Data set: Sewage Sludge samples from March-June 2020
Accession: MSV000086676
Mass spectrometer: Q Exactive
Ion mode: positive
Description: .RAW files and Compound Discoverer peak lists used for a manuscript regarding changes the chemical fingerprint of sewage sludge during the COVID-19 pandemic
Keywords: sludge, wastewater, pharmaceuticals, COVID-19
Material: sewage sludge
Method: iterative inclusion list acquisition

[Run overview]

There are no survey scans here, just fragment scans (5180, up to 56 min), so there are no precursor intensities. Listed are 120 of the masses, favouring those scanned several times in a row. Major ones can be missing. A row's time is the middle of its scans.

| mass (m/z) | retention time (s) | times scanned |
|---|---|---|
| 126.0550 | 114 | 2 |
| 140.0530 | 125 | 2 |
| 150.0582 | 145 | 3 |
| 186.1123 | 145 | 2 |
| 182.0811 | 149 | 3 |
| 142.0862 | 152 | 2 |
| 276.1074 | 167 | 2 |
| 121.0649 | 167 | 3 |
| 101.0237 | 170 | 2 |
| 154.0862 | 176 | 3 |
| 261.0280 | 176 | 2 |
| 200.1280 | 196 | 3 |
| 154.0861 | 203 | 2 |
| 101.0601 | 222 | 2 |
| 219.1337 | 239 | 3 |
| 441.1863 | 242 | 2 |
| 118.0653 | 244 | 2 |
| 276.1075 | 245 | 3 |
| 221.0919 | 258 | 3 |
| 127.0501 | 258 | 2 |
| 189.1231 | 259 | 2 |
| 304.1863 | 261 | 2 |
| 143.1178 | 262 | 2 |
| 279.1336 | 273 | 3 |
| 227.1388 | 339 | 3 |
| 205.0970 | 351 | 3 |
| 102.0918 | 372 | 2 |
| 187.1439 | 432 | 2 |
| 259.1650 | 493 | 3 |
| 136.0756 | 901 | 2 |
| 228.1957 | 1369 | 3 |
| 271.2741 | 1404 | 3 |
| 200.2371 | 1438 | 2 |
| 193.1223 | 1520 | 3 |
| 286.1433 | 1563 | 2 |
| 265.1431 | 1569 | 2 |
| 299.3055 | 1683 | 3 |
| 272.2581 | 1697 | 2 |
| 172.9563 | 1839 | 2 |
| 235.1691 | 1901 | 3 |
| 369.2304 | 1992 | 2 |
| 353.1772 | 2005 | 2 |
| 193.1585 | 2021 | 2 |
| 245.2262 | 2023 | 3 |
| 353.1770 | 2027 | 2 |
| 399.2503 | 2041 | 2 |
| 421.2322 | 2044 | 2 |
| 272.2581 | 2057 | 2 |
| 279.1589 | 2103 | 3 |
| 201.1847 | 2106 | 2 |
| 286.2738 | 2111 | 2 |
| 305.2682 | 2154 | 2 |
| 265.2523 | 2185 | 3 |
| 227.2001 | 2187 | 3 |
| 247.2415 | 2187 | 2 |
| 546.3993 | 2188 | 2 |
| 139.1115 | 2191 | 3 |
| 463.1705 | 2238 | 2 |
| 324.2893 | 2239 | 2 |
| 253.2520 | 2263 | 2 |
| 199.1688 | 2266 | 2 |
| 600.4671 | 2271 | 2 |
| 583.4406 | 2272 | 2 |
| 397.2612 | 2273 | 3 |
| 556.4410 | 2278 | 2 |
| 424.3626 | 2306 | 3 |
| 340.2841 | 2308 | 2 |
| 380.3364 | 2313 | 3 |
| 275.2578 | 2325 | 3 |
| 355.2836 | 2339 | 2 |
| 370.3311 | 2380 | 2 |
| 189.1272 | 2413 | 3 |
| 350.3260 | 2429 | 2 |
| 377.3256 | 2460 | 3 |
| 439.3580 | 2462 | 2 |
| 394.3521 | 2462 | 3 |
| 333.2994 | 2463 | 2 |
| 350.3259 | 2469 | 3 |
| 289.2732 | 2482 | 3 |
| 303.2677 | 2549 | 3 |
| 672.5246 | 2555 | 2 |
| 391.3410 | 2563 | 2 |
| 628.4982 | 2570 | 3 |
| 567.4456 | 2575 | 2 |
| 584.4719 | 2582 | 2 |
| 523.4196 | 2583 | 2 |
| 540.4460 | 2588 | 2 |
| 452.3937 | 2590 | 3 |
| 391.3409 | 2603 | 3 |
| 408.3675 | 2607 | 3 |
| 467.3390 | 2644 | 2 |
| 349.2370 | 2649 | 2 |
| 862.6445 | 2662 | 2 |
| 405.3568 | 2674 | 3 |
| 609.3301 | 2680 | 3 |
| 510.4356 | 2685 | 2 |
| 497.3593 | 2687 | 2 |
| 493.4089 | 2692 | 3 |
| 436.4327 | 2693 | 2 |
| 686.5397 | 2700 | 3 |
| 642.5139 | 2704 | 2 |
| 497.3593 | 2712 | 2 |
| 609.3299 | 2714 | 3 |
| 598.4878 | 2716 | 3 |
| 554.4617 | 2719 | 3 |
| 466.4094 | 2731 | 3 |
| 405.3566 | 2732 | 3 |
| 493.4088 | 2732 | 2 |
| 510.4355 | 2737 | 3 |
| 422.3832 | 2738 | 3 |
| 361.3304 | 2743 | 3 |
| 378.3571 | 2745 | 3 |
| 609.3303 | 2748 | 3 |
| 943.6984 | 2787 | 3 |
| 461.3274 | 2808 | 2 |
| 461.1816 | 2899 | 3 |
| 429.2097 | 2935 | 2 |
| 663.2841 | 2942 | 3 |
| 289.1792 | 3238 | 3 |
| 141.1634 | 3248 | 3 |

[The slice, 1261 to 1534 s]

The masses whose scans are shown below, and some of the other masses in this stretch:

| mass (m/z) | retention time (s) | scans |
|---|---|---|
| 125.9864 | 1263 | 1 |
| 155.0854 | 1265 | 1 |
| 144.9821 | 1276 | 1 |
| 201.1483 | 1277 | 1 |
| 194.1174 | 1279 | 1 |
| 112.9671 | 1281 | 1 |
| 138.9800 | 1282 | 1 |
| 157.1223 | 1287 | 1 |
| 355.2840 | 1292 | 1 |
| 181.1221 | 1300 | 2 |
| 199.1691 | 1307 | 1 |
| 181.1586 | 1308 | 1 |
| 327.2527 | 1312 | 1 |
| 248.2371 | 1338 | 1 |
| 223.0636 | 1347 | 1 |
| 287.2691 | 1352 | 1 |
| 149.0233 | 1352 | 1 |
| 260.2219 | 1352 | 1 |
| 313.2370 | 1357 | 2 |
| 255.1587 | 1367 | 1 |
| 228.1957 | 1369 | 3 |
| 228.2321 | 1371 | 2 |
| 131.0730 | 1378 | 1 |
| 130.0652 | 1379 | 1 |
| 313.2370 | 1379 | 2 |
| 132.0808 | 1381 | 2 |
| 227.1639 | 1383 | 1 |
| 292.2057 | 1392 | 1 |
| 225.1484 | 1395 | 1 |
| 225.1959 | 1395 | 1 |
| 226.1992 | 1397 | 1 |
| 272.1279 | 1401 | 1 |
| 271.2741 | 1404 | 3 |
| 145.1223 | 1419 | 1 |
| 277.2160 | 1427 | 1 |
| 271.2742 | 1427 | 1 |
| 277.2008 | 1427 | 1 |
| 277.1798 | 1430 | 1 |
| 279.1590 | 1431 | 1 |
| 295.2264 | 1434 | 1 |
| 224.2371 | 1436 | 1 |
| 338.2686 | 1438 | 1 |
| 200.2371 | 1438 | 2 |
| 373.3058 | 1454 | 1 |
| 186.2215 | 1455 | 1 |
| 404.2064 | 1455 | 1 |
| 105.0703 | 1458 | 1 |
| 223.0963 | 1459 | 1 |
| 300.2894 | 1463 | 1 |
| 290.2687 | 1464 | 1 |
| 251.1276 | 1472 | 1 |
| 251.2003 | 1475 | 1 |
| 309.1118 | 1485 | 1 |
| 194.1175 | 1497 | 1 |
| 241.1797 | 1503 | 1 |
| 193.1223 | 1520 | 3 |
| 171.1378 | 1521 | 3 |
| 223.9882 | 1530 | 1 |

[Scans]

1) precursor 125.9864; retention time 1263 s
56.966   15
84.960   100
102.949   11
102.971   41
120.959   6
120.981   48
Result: Reads as inorganic or metal-containing ion. Estimated probability 0.80.

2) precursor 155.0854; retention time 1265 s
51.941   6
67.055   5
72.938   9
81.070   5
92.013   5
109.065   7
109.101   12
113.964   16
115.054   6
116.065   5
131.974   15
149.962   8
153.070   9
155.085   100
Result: Tentative composition C12H11+. The call may need more than this one scan.

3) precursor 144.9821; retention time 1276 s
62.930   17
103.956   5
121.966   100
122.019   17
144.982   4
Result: Reads as inorganic or metal-containing ion. Estimated probability 0.80.

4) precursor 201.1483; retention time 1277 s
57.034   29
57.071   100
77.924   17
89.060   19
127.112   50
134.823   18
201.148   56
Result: The ion is C11H21O3+. A better scan would help confirm this. Estimated probability 0.98.

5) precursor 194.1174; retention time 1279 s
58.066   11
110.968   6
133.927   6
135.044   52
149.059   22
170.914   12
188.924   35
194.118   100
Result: Mass differences fit C2H7N to 149.059, C3H9N to 135.044. Fragment formulas: 149.059 C9H9O2+, 135.044 C8H7O2+, 58.066 C3H8N+. Tentatively (4-carboxyphenyl)methyl-trimethylazanium, C[N+](C)(C)Cc1ccc(C(=O)O)cc1 (C11H16NO2, [M]+). Estimated probability 0.65.
Chance of each structure for C11H16NO2 [M]+: (4-carboxyphenyl)methyl-trimethylazanium, C[N+](C)(C)Cc1ccc(C(=O)O)cc1: 0.65 | (3-carboxyphenyl)methyl-trimethylazanium, C[N+](C)(C)Cc1cccc(C(=O)O)c1: 0.03 | other: 0.32

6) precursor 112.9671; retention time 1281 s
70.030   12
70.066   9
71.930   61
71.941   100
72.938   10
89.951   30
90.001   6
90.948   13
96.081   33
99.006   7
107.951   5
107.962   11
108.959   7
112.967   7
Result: Reads as inorganic or metal-containing ion. Estimated probability 0.80.

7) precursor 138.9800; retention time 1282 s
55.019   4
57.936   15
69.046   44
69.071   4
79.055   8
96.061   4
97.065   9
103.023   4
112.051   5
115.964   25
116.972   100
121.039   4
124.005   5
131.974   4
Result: Reads as inorganic or metal-containing ion. Estimated probability 0.80.

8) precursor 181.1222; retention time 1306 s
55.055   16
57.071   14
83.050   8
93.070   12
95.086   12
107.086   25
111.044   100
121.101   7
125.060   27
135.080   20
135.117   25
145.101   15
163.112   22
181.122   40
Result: Fragment formulas: 135.117 C10H15+, 125.060 C7H9O2+, 111.044 C6H7O2+, 107.086 C8H11+. The ion is C11H17O2+. Estimated probability 1.00.

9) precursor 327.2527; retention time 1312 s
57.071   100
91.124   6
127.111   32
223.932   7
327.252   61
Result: Fragment formulas: 127.111 C8H15O+, 57.071 C4H9+. The ion is C19H35O4+. Estimated probability 0.97.

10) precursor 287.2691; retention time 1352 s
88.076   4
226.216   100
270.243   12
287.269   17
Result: Ion C16H35N2O2+, likely [M+H]+ of C16H34N2O2; structure open. Estimated probability 0.99.
Chance of each structure for C16H34N2O2 [M+H]+: N-[2-(2-hydroxyethylamino)ethyl]dodecanamide, CCCCCCCCCCCC(=O)NCCNCCO: 0.23 | other: 0.77

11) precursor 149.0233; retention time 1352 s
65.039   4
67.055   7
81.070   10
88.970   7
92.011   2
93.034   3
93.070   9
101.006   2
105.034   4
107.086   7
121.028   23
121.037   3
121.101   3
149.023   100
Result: Mass differences fit CO to 121.028, CO2 to 105.034. The ion is C8H5O3+. A better scan would help confirm this.

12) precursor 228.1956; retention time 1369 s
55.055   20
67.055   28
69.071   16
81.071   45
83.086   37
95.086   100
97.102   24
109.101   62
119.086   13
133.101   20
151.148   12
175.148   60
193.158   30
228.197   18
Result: The ion is C13H26NO2+. Estimated probability 1.00.

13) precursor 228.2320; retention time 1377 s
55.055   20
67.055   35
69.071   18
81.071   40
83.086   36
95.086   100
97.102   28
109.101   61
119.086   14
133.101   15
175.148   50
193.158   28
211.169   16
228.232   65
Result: The ion is C14H30NO+. Estimated probability 0.97.

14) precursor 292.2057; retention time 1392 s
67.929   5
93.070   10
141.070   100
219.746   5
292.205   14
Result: Peaks explained: 141.070 C11H9+, 93.070 C7H9+. The ion is C21H26N+. Estimated probability 1.00.

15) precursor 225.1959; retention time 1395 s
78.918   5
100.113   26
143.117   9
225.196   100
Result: [M+H]+ of C13H24N2O: Dicyclohexylurea, O=C(NC1CCCCC1)NC1CCCCC1. Estimated probability 0.97.
Chance of each structure for C13H24N2O [M+H]+: Dicyclohexylurea, O=C(NC1CCCCC1)NC1CCCCC1: 0.97 | other: 0.03

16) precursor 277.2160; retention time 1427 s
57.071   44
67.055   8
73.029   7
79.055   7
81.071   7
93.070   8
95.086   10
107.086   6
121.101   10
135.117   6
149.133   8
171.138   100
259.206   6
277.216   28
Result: The ion is C18H29O2+. Estimated probability 0.98.

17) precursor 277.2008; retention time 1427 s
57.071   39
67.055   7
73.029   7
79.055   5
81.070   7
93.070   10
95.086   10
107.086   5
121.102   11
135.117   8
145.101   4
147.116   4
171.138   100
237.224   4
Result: Assigned product ions: 171.138 C10H19O2+, 135.117 C10H15+, 121.102 C9H13+, 95.086 C7H11+, 93.070 C7H9+, 57.071 C4H9+. Ion C14H29O5+, likely [M+H]+ of C14H28O5; structure open. Estimated probability 0.99.

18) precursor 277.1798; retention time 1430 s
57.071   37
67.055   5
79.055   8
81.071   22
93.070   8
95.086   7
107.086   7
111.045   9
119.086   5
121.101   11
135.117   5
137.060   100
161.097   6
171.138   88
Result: The ion is C17H25O3+. Estimated probability 0.99.

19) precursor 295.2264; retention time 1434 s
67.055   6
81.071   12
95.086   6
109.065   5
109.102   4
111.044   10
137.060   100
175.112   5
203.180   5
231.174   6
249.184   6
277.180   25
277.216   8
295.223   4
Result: The ion is C18H31O3+. Estimated probability 1.00.

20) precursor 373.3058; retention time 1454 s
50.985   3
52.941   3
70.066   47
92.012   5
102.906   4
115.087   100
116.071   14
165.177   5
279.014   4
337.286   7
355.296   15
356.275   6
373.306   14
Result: Ion C20H41N2O4+, likely [M+H]+ of C20H40N2O4; structure open. Estimated probability 0.98. Class: Carboxylic acids and derivatives.

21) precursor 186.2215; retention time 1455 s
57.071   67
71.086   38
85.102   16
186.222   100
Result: Fragments: 85.102 C6H13+, 71.086 C5H11+, 57.071 C4H9+. The ion is C12H28N+. Estimated probability 1.00.

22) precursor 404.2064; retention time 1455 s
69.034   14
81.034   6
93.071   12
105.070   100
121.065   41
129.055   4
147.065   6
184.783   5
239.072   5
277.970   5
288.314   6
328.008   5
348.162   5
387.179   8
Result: Ion C22H30NO6+, likely [M+NH4]+ of C22H26O6; structure open. Estimated probability 0.95.
Chance of each structure for C22H26O6 [M+NH4]+: Cc1ccc(C2OC3COC(c4ccc(C)cc4)OC3C(C(O)CO)O2)cc1: 0.47 | Cc1ccc(C2OCC(C(O)C(O)C3COC(c4ccc(C)cc4)O3)O2)cc1: 0.09 | Cc1ccccc1C1OC2COC(c3ccccc3C)OC2C(C(O)CO)O1: 0.04 | Cc1ccc(C2OCC(C3OC(c4ccc(C)cc4)OC3C(O)CO)O2)cc1: 0.03 | other: 0.37

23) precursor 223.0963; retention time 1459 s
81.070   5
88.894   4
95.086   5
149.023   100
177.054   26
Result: Assigned product ions: 177.054 C10H9O3+, 149.023 C8H5O3+, 95.086 C7H11+, 81.070 C6H9+. [M+H]+ of C12H14O4: Diethyl phthalate, CCOC(=O)c1ccccc1C(=O)OCC. Estimated probability 0.94.
Chance of each structure for C12H14O4 [M+H]+: Diethyl phthalate, CCOC(=O)c1ccccc1C(=O)OCC: 0.94 | other: 0.06

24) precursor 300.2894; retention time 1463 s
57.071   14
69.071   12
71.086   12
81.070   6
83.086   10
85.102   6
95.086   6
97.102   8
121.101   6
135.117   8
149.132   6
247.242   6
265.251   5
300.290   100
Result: The ion is C18H38NO2+. Estimated probability 1.00.

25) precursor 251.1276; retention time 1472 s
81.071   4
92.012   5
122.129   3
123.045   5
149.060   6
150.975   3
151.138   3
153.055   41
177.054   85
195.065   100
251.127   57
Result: Fragment formulas: 195.065 C10H11O4+, 177.054 C10H9O3+, 153.055 C8H9O3+, 149.060 C9H9O2+, 123.045 C7H7O2+. Ion C14H19O4+, likely [M+H]+ of C14H18O4; structure open. Estimated probability 0.98.

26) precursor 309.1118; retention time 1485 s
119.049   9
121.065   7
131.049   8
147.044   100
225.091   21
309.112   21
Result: Fragment formulas: 225.091 C15H13O2+, 147.044 C9H7O2+, 131.049 C9H7O+, 121.065 C8H9O+, 119.049 C8H7O+. Neutral formula C19H16O4 ([M+H]+); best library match Bisdemethoxycurcumin, SMILES c1cc(O)ccc1C=CC(=O)CC(=O)C=Cc1ccc(O)cc1. Alternative with the same formula: 5-hydroxy-1,7-bis(4-hydroxyphenyl)hepta-1,4,6-trien-3-one (O=C(C=Cc1ccc(O)cc1)C=C(O)C=Cc1ccc(O)cc1).

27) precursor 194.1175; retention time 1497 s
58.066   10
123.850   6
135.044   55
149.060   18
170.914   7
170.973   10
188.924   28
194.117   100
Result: Mass differences fit C2H7N to 149.060, C3H9N to 135.044. Tentatively (4-carboxyphenyl)methyl-trimethylazanium, C[N+](C)(C)Cc1ccc(C(=O)O)cc1 (C11H16NO2, [M]+). Estimated probability 0.65.
Chance of each structure for C11H16NO2 [M]+: (4-carboxyphenyl)methyl-trimethylazanium, C[N+](C)(C)Cc1ccc(C(=O)O)cc1: 0.65 | (3-carboxyphenyl)methyl-trimethylazanium, C[N+](C)(C)Cc1cccc(C(=O)O)c1: 0.03 | other: 0.32

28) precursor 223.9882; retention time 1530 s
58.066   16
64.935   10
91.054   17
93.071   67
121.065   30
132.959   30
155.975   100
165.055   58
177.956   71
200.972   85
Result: Reads as inorganic or metal-containing ion. A better scan would help confirm this. Estimated probability 0.78.

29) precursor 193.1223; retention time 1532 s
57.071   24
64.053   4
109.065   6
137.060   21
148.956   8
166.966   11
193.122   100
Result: Mass differences fit C4H8 to 137.060. Ion C12H17O2+, likely [M+H]+ of C12H16O2; structure open. Estimated probability 0.84.

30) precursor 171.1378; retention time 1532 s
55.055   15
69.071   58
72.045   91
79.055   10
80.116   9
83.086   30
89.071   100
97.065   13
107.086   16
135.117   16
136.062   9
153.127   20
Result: Mass differences fit H2O to 153.127, 2 H2O to 135.117. Fragments: 83.086 C6H11+, 69.071 C5H9+. Ion C10H19O2+, likely [M+H]+ of C10H18O2; structure open.

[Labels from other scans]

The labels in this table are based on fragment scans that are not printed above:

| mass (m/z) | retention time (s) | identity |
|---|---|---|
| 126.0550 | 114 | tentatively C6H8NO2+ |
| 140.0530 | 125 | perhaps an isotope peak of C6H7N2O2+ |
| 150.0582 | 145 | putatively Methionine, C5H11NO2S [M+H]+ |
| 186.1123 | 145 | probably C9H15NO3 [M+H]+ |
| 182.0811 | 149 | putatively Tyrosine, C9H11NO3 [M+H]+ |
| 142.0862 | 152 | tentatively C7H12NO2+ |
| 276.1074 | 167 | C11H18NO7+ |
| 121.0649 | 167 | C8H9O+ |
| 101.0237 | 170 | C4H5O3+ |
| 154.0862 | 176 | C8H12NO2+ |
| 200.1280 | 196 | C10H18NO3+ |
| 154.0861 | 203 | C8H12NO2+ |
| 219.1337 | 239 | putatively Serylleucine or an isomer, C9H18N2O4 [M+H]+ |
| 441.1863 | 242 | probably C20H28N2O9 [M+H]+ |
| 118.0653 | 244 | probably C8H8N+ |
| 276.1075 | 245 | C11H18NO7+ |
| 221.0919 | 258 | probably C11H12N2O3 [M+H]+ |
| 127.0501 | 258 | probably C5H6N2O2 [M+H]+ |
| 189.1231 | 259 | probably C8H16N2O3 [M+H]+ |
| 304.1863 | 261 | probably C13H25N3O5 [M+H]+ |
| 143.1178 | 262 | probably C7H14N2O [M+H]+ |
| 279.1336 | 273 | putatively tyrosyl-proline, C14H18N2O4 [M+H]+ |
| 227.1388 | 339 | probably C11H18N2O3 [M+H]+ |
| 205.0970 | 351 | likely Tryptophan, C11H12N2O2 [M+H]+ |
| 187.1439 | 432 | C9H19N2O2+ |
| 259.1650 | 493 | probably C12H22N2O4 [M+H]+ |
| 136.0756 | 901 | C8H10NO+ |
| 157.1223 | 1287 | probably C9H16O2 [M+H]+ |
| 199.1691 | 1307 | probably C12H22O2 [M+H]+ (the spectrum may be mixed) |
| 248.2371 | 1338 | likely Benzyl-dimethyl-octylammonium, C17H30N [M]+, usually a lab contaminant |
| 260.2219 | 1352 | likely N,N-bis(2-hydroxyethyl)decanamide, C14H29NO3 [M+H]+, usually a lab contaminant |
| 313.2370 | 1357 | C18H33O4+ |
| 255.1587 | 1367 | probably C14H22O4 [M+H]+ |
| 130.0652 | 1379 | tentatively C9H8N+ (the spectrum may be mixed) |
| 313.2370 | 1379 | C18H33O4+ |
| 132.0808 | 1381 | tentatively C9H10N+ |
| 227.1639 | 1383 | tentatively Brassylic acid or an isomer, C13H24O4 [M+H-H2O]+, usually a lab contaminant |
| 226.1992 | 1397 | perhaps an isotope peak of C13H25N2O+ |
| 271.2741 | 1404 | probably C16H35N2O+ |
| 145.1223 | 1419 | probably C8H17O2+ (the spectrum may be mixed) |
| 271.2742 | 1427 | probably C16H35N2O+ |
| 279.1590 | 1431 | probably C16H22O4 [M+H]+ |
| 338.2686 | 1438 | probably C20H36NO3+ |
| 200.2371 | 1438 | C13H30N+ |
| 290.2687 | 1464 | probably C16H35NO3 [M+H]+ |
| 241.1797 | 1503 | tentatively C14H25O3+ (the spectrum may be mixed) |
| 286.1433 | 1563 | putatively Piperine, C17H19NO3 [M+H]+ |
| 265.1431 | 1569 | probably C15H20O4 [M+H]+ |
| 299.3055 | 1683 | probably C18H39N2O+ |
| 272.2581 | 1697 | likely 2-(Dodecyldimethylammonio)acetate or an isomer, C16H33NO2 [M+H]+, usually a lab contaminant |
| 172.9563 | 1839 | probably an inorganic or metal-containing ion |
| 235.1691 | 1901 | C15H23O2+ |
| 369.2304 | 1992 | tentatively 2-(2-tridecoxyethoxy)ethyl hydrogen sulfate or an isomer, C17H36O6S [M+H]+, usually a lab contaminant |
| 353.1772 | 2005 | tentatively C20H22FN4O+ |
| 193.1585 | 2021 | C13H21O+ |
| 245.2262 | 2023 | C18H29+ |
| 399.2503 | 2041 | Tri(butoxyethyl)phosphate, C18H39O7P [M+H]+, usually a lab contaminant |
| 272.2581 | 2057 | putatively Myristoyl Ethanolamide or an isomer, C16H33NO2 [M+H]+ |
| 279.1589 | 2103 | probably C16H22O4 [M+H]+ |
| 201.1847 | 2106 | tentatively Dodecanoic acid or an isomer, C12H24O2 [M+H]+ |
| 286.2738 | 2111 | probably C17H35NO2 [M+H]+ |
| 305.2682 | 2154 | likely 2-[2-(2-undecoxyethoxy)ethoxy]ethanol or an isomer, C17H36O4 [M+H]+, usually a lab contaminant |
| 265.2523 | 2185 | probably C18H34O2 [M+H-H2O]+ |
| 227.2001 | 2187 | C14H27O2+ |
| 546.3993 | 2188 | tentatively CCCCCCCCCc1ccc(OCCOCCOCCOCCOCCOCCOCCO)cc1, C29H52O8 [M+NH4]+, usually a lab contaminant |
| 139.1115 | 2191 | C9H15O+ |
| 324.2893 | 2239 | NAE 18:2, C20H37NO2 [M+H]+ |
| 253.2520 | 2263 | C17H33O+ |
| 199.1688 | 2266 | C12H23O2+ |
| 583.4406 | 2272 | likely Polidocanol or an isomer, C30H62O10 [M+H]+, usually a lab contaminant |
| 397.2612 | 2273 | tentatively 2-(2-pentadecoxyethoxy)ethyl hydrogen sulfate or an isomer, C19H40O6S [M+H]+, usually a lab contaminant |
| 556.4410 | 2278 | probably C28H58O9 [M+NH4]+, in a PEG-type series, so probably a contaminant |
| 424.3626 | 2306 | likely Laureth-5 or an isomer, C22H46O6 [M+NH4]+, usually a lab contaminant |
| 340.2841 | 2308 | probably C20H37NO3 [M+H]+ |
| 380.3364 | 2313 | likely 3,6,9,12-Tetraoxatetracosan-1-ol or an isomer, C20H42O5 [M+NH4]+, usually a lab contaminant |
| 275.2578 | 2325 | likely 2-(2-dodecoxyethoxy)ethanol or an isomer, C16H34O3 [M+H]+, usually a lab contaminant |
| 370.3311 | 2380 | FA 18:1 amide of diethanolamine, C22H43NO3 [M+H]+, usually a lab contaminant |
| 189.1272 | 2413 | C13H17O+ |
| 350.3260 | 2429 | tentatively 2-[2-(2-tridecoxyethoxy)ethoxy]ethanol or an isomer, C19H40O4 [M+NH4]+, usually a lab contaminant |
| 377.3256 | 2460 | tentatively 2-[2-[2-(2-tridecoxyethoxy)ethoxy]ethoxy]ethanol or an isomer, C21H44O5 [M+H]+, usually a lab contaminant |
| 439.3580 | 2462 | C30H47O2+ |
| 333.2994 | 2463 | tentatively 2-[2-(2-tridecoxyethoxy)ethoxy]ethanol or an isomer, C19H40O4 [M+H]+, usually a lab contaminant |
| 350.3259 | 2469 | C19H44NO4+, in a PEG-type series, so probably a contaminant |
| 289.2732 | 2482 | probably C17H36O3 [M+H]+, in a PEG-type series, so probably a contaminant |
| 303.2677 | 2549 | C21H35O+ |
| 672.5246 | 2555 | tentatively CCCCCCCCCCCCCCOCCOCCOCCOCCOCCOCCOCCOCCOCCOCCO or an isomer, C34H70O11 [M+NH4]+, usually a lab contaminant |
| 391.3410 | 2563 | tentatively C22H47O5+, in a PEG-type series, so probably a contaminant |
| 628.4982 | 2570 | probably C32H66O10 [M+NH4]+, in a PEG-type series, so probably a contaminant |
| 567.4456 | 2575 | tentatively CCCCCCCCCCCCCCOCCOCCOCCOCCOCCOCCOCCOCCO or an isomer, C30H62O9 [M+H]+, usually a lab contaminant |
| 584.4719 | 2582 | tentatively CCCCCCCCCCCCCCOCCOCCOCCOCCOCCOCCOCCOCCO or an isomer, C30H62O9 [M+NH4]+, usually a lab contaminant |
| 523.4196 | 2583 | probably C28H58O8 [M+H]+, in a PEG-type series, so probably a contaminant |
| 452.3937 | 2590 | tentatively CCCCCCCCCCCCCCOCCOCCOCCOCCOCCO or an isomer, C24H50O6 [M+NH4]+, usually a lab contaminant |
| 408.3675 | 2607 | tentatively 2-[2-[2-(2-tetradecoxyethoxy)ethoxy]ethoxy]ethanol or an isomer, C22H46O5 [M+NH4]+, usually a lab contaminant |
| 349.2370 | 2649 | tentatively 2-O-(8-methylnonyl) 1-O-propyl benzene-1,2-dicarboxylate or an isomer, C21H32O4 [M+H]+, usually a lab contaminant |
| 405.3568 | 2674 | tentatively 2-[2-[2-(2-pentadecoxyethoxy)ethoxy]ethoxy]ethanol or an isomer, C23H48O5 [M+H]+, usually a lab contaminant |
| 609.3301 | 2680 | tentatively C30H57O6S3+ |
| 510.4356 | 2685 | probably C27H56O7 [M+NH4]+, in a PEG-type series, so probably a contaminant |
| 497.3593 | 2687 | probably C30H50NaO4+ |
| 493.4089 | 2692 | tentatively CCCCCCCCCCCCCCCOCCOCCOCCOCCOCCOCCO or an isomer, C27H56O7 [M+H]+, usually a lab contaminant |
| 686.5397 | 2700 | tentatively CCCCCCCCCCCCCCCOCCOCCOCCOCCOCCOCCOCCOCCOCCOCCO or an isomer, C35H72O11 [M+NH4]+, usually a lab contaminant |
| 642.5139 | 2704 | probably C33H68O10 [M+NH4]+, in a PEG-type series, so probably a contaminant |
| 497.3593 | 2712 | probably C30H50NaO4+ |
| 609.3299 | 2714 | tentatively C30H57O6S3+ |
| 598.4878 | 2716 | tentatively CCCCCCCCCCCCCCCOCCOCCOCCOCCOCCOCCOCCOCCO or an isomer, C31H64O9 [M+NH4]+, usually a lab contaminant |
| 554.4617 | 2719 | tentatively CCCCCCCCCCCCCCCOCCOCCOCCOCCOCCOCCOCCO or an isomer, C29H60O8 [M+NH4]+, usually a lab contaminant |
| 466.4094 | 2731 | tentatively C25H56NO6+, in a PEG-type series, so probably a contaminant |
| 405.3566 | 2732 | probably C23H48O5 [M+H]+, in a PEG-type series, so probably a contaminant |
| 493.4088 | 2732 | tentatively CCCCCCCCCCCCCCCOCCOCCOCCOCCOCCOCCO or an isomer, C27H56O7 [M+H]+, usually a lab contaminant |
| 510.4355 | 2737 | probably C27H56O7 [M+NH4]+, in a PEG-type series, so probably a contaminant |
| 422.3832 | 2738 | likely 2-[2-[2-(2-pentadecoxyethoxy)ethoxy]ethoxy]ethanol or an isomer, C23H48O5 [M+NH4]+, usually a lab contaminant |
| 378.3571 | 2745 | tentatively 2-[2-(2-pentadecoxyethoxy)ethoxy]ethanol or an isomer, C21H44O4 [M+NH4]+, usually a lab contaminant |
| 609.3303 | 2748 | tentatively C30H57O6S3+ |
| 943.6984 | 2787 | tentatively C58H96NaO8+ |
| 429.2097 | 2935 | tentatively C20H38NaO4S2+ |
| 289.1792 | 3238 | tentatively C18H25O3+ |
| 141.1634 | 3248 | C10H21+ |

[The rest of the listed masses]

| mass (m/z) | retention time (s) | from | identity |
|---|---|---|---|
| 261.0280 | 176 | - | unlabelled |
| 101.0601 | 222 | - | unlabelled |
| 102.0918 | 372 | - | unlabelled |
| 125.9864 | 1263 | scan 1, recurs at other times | probably an inorganic or metal-containing ion (perhaps background, or a peak's tail) |
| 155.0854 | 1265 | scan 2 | tentatively C12H11+ |
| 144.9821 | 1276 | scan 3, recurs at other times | probably an inorganic or metal-containing ion (perhaps background, or a peak's tail) |
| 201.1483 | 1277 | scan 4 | probably C11H21O3+ |
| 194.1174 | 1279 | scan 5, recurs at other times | tentatively (4-carboxyphenyl)methyl-trimethylazanium, C11H16NO2 [M]+, usually a lab contaminant (perhaps background, or a peak's tail) |
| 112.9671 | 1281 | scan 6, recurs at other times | probably an inorganic or metal-containing ion (perhaps background, or a peak's tail) |
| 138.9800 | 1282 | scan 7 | probably an inorganic or metal-containing ion |
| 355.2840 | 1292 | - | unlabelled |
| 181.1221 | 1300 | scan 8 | C11H17O2+ |
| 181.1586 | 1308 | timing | probably [M+H-H2O]+ of the molecule that gives 199.1691 (C12H22O2) |
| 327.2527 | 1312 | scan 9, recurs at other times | C19H35O4+ (perhaps background, or a peak's tail) |
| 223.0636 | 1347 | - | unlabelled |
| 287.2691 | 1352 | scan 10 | probably C16H34N2O2 [M+H]+ |
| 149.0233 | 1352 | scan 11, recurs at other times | probably C8H5O3+ (perhaps background, or a peak's tail) |
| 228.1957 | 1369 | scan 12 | C13H26NO2+ |
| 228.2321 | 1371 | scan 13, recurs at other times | C14H30NO+ (perhaps background, or a peak's tail) |
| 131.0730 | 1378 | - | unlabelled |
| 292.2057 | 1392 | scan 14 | C21H26N+ |
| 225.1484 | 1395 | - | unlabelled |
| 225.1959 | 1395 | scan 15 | Dicyclohexylurea, C13H24N2O [M+H]+, usually a lab contaminant |
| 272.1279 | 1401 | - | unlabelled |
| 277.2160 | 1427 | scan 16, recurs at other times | C18H29O2+ (perhaps background, or a peak's tail) |
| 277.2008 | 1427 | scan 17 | probably C14H28O5 [M+H]+ |
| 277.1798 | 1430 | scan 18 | C17H25O3+ |
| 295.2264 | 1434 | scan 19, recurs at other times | C18H31O3+ (perhaps background, or a peak's tail) |
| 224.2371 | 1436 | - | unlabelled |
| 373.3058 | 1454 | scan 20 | probably C20H40N2O4 [M+H]+ |
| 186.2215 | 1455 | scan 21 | C12H28N+ |
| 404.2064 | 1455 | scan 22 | probably C22H26O6 [M+NH4]+ |
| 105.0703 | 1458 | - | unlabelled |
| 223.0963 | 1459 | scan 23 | Diethyl phthalate, C12H14O4 [M+H]+, usually a lab contaminant |
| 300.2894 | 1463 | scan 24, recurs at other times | C18H38NO2+ (perhaps background, or a peak's tail) |
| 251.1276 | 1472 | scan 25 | probably C14H18O4 [M+H]+ |
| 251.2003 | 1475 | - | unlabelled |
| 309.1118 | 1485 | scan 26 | putatively Bisdemethoxycurcumin or an isomer, C19H16O4 [M+H]+ |
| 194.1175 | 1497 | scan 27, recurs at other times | tentatively (4-carboxyphenyl)methyl-trimethylazanium, C11H16NO2 [M]+, usually a lab contaminant (perhaps background, or a peak's tail) |
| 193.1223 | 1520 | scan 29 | probably C12H16O2 [M+H]+ |
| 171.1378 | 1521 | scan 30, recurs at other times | probably C10H18O2 [M+H]+ (perhaps background, or a peak's tail) |
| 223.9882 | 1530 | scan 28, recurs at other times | probably an inorganic or metal-containing ion (perhaps background, or a peak's tail) |
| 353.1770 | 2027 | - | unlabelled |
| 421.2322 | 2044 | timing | probably [M+Na]+ of the molecule that gives 399.2503 (Tri(butoxyethyl)phosphate), usually a lab contaminant |
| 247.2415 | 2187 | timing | probably [M+H-2H2O]+ of the molecule that gives 265.2523 (C18H34O2) |
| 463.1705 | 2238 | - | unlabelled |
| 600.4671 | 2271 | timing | probably [M+NH4]+ of the molecule that gives 583.4406 (likely Polidocanol or an isomer), usually a lab contaminant |
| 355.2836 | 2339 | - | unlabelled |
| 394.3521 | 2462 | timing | probably [M+NH4]+ of the molecule that gives 377.3256 (C21H44O5), usually a lab contaminant |
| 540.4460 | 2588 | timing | probably [M+NH4]+ of the molecule that gives 523.4196 (C28H58O8), in a PEG-type series, so probably a contaminant |
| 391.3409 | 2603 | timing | probably [M+H]+ of the molecule that gives 408.3675 (C22H46O5), usually a lab contaminant |
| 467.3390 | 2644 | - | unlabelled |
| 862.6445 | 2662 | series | likely an ethoxylated polymer, one of a series 44.026 Da apart in neutral mass |
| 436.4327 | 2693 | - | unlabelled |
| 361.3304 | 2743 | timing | probably [M+H]+ of the molecule that gives 378.3571 (tentatively 2-[2-(2-pentadecoxyethoxy)ethoxy]ethanol or an isomer), usually a lab contaminant |
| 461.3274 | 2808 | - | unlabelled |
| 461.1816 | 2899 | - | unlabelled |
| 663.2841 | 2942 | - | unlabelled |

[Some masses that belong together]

- At 1307 s, 2 masses probably come from one molecule, C12H22O2: 199.1691 [M+H]+ and 181.1586 [M+H-H2O]+.
- At 2041 s, 2 masses probably come from one molecule, Tri(butoxyethyl)phosphate (C18H39O7P), usually a lab contaminant: 399.2503 [M+H]+ and 421.2322 [M+Na]+.
- At 2185 s, 2 masses probably come from one molecule, C18H34O2: 265.2523 [M+H-H2O]+ and 247.2415 [M+H-2H2O]+.
- At 2272 s, 2 masses probably come from one molecule, likely Polidocanol or an isomer (C30H62O10), usually a lab contaminant: 583.4406 [M+H]+ and 600.4671 [M+NH4]+.
- At 2460 s, 2 masses probably come from one molecule, tentatively 2-[2-[2-(2-tridecoxyethoxy)ethoxy]ethoxy]ethanol or an isomer (C21H44O5), usually a lab contaminant: 377.3256 [M+H]+ and 394.3521 [M+NH4]+.
- At 2583 s, 2 masses probably come from one molecule, C28H58O8, in a PEG-type series, so probably a contaminant: 523.4196 [M+H]+ and 540.4460 [M+NH4]+.
- At 2607 s, 2 masses probably come from one molecule, tentatively 2-[2-[2-(2-tetradecoxyethoxy)ethoxy]ethoxy]ethanol or an isomer (C22H46O5), usually a lab contaminant: 408.3675 [M+NH4]+ and 391.3409 [M+H]+.
- At 2745 s, 2 masses probably come from one molecule, tentatively 2-[2-(2-pentadecoxyethoxy)ethoxy]ethanol or an isomer (C21H44O4), usually a lab contaminant: 378.3571 [M+NH4]+ and 361.3304 [M+H]+.